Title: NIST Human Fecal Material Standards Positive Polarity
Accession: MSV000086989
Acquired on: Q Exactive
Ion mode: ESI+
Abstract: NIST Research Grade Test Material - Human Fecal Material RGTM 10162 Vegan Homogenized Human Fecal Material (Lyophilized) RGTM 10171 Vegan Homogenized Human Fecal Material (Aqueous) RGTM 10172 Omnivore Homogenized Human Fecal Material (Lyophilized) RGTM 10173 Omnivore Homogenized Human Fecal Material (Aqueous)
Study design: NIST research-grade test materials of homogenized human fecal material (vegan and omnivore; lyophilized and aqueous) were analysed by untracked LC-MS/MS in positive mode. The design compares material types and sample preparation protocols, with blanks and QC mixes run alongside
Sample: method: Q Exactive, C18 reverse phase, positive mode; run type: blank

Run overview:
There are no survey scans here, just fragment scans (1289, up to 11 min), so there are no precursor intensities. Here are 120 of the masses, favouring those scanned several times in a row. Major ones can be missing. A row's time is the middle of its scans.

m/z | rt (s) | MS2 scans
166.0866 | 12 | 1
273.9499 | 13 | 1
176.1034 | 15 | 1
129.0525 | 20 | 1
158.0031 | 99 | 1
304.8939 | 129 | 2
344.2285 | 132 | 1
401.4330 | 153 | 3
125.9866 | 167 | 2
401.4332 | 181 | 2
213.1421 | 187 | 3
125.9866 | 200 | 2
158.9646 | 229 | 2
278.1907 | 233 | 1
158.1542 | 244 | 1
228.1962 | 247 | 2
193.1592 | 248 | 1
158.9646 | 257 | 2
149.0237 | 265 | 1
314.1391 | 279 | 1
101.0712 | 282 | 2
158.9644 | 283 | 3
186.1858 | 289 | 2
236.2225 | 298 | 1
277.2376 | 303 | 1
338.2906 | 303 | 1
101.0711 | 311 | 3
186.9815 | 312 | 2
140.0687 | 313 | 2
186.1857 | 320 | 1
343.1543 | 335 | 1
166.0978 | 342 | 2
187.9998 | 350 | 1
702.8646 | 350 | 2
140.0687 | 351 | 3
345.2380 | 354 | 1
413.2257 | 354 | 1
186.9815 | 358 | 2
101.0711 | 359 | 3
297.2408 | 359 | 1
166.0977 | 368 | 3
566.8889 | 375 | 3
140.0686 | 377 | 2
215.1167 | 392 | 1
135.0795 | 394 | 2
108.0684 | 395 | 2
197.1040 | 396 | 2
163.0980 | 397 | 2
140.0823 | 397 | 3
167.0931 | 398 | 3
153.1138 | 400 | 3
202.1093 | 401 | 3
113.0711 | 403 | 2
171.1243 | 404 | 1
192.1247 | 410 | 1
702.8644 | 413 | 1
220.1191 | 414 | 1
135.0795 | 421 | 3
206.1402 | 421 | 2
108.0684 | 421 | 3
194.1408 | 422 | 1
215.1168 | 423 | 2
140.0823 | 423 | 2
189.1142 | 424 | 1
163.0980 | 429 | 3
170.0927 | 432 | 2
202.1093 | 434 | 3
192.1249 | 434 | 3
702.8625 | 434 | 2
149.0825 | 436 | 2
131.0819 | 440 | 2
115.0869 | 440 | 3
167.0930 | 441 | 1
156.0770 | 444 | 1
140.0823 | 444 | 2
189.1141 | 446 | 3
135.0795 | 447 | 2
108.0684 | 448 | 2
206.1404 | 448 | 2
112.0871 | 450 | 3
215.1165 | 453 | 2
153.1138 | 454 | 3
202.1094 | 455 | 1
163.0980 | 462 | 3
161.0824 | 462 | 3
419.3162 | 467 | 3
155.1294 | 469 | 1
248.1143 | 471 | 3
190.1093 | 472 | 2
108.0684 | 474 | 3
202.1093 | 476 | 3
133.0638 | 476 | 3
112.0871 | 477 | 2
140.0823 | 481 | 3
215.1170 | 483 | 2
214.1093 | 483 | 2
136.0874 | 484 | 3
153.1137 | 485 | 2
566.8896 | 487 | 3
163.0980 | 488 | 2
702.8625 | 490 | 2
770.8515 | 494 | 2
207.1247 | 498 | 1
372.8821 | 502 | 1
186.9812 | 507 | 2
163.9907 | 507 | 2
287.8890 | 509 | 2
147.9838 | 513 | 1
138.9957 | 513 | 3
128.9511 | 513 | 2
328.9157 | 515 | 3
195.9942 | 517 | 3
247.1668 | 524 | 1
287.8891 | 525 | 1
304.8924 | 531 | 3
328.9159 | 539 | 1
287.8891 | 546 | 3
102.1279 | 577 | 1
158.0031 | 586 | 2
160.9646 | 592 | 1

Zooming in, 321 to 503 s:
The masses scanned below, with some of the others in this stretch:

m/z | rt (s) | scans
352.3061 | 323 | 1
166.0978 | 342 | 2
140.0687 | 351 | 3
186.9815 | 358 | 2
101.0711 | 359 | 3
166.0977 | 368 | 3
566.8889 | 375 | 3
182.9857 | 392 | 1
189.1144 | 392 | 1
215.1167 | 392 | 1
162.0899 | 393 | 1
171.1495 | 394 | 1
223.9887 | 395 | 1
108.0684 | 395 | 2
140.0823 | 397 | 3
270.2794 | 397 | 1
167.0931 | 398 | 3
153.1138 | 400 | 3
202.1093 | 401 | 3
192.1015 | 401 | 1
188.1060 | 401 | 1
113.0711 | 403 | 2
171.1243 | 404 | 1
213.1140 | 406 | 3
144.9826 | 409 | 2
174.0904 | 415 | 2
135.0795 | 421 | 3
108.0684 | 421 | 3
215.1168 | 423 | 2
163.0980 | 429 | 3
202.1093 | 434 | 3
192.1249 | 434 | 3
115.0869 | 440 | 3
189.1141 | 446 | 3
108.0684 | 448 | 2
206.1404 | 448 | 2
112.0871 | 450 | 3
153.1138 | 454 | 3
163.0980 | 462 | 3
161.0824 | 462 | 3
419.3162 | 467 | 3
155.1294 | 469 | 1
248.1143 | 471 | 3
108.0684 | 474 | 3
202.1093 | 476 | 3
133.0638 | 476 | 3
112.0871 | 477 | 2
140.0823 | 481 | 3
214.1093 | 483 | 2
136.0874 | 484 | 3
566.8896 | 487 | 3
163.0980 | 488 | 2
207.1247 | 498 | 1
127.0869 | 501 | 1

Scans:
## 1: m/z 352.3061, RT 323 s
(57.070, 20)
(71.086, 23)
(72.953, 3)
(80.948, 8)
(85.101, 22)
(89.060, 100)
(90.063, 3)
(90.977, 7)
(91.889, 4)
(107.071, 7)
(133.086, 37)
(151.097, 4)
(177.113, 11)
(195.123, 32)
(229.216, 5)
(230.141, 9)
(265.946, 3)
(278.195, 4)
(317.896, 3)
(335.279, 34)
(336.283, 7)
C18H42NO5+; most likely C18H38O5 as [M+NH4]+. No structure assigned. Likely class: Organooxygen compounds.
Possible structures for C18H38O5 [M+NH4]+ (probability):
  2-[2-[2-(2-decoxyethoxy)ethoxy]ethoxy]ethanol, CCCCCCCCCCOCCOCCOCCOCCO 0.37
  2-[2-[2-[2-(8-methylnonoxy)ethoxy]ethoxy]ethoxy]ethanol, CC(C)CCCCCCCOCCOCCOCCOCCO 0.05
  not listed 0.58

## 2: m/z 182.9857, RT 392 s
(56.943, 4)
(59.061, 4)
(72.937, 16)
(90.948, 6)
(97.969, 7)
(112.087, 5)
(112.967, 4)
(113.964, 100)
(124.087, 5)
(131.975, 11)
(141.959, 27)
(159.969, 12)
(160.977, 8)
Reads as inorganic or metal-containing ion.

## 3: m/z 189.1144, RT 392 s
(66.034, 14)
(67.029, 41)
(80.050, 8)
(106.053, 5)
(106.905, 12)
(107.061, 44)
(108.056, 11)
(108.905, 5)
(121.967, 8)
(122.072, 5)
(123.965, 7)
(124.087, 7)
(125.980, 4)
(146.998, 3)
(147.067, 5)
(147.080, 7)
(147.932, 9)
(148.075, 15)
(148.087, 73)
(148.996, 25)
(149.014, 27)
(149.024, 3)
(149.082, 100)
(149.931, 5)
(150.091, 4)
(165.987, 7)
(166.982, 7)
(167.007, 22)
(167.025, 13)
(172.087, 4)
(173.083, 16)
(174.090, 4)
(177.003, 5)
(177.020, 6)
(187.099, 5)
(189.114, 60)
Ion formula probably C10H13N4+.

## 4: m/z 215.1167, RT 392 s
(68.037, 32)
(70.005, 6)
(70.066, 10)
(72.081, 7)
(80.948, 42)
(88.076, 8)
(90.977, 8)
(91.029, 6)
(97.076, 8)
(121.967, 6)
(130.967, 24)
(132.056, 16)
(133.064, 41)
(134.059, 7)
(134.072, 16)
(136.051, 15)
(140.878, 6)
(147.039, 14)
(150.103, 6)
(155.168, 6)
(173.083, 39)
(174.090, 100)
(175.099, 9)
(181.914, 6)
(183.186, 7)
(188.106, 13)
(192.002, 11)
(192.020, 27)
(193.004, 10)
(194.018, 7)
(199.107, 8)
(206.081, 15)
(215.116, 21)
Neutral losses: HCN to 188.106. Fragments with one fitting formula: 97.076 C5H9N2+, 88.076 C4H10NO+, 72.081 C4H10N+, 70.066 C4H8N+.

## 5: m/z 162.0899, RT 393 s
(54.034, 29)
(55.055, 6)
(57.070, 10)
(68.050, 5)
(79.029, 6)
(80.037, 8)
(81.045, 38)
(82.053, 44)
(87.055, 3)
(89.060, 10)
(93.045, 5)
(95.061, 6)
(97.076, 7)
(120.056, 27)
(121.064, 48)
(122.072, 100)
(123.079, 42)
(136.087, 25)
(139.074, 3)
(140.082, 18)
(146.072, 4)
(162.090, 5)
Fragments with one fitting formula: 95.061 C5H7N2+, 89.060 C4H9O2+, 57.070 C4H9+, 55.055 C4H7+, 54.034 C3H4N+.

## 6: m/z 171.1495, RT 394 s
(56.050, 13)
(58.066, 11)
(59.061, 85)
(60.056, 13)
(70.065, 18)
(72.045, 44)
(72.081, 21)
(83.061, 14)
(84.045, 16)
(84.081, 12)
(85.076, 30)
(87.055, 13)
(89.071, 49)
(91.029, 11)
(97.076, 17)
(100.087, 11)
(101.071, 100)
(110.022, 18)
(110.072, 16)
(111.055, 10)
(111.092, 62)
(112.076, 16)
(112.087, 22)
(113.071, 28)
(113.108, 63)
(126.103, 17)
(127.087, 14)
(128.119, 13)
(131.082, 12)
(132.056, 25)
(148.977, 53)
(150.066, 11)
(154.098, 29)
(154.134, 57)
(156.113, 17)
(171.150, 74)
C9H19N2O+; most likely C9H18N2O as [M+H]+. No structure assigned.

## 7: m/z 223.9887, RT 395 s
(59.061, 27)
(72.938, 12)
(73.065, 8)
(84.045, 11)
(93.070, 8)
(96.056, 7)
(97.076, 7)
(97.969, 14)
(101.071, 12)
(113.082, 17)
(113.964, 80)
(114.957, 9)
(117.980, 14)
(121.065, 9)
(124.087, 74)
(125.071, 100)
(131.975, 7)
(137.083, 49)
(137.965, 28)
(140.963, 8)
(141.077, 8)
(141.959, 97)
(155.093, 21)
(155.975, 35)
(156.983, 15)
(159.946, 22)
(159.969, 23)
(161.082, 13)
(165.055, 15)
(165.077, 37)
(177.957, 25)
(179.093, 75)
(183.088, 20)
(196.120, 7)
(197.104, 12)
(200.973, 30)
Reads as inorganic or metal-containing ion. This scan alone may not settle the call.

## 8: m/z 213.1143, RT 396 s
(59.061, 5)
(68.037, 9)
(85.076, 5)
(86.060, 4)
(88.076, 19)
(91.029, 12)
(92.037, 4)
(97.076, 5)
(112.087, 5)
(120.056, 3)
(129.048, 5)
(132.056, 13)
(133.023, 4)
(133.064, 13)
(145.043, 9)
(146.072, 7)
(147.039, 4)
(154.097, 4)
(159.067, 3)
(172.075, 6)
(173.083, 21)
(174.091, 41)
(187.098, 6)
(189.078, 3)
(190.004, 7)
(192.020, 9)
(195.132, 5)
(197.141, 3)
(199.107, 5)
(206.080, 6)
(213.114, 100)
Ranked ion formulas (unconfirmed): C12H13N4+, score 0.64. If right, neutral C12H12N4, [M+H]+. Fragments with one fitting formula: 97.076 C5H9N2+, 85.076 C4H9N2+, 59.061 C2H7N2+.

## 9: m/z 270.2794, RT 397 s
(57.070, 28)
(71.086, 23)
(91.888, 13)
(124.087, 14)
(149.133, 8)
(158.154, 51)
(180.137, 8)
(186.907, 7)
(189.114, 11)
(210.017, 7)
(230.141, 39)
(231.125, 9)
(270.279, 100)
C17H36NO+; most likely C17H35NO as [M+H]+. No structure assigned.

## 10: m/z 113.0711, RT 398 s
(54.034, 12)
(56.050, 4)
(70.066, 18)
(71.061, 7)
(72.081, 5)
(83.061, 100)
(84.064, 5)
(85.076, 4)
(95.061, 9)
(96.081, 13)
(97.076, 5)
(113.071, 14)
C5H9N2O+; most likely C5H8N2O as [M+H]+. No structure assigned.

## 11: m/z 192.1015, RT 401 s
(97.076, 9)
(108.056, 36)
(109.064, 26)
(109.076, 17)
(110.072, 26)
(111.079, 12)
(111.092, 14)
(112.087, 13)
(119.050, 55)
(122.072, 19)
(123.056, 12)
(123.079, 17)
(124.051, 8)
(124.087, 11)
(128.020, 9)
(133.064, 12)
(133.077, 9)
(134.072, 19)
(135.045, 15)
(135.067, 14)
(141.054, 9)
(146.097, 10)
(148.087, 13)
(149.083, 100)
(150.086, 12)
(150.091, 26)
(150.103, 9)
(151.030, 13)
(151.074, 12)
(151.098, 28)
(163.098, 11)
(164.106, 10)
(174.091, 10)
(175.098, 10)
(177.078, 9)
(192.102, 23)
The ion is best explained as C11H14NO2+.

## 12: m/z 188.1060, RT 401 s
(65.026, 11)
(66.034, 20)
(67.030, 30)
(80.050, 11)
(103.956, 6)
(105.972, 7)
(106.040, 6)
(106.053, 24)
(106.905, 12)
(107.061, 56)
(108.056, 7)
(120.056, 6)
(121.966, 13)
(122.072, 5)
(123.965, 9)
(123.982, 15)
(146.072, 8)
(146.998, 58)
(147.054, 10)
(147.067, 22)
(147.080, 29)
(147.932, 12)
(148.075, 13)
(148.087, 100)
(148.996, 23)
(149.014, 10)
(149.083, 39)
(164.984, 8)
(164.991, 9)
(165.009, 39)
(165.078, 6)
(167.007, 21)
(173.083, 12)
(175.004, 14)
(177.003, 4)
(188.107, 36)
Fragments with one fitting formula: 80.050 C5H6N+, 66.034 C4H4N+.

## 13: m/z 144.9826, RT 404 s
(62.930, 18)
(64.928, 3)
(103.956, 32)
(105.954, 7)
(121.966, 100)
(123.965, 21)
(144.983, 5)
Reads as inorganic or metal-containing ion.

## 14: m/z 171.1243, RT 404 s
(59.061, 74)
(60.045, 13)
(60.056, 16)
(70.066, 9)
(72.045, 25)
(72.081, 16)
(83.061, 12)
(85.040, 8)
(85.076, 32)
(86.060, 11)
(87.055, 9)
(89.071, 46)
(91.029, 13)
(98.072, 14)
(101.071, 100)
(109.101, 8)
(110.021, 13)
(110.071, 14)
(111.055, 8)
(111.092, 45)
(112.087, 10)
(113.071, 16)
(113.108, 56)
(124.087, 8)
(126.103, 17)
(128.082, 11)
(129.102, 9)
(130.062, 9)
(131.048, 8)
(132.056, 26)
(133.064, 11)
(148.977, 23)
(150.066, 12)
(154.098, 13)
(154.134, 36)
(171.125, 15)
C7H15N4O+; most likely C7H14N4O as [M+H]+. No structure assigned.

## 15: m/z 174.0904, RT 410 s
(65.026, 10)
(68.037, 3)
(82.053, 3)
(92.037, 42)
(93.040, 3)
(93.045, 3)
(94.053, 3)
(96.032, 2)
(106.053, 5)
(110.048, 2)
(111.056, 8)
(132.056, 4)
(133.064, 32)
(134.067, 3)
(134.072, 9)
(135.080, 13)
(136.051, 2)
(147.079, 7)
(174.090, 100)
Neutral losses: HCN to 147.079.

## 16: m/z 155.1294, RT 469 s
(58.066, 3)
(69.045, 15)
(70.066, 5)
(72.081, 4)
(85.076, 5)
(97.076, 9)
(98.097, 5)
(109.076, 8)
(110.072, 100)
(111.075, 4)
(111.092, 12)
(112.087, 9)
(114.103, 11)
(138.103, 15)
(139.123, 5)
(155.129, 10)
Composition C7H15N4+; not identified further.

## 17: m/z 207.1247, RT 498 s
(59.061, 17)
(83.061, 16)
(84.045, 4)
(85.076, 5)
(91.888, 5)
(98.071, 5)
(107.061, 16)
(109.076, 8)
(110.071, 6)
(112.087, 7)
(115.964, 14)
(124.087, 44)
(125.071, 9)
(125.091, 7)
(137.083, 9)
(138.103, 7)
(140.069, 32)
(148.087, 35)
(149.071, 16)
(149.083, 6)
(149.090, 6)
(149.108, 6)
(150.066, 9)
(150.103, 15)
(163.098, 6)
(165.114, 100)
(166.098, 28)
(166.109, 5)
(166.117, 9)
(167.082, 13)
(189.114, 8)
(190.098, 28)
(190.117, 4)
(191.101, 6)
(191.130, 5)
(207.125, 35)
Composition C10H15N4O+; not identified further.

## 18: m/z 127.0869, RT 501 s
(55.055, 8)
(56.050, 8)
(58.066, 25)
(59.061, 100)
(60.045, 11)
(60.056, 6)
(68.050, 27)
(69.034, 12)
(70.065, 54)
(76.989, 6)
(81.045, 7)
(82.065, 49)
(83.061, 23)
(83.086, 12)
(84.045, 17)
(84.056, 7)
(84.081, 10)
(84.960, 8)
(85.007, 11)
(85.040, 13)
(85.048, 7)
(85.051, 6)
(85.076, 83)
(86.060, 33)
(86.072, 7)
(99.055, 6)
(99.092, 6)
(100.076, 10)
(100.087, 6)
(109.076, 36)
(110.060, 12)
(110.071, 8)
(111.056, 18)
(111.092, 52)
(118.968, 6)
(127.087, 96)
Composition C6H11N2O+; not identified further.

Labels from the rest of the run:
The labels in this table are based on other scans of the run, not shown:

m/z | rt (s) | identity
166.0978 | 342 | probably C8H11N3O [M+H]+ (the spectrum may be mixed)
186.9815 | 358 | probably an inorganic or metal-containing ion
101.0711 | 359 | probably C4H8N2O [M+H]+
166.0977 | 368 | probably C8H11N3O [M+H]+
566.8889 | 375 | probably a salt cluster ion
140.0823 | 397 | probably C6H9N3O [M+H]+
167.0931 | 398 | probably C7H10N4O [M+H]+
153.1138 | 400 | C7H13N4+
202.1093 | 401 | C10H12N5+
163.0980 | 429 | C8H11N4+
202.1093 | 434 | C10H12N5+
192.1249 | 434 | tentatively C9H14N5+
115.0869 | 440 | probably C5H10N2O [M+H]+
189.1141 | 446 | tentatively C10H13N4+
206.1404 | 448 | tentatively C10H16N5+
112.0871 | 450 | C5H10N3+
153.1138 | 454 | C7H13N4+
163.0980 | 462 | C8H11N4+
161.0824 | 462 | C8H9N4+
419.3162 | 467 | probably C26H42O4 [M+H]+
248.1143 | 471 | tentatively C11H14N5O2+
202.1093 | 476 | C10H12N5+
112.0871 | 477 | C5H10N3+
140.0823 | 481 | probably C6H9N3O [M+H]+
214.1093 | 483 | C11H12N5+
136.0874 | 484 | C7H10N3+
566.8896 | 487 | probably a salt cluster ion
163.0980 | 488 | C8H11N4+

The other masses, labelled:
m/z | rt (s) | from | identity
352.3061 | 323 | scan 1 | probably C18H38O5 [M+NH4]+
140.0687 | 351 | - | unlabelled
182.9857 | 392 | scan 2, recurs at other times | probably an inorganic or metal-containing ion (perhaps background, or a peak's tail)
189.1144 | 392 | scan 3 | tentatively C10H13N4+
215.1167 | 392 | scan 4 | unlabelled
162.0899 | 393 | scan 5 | unlabelled
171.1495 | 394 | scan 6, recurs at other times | probably C9H18N2O [M+H]+ (perhaps background, or a peak's tail)
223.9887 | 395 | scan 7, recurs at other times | probably an inorganic or metal-containing ion (perhaps background, or a peak's tail)
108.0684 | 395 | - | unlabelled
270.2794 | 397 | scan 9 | probably C17H35NO [M+H]+
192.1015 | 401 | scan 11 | C11H14NO2+
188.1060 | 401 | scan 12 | unlabelled
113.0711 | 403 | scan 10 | probably C5H8N2O [M+H]+
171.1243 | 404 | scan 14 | probably C7H14N4O [M+H]+
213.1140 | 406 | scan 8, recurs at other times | unlabelled (perhaps background, or a peak's tail)
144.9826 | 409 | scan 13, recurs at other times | probably an inorganic or metal-containing ion (perhaps background, or a peak's tail)
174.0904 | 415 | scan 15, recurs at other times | unlabelled (perhaps background, or a peak's tail)
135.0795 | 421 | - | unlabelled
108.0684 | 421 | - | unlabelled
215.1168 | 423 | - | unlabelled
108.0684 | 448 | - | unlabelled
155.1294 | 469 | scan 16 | C7H15N4+
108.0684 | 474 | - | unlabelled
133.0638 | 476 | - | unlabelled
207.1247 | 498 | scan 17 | C10H15N4O+
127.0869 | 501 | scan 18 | C6H11N2O+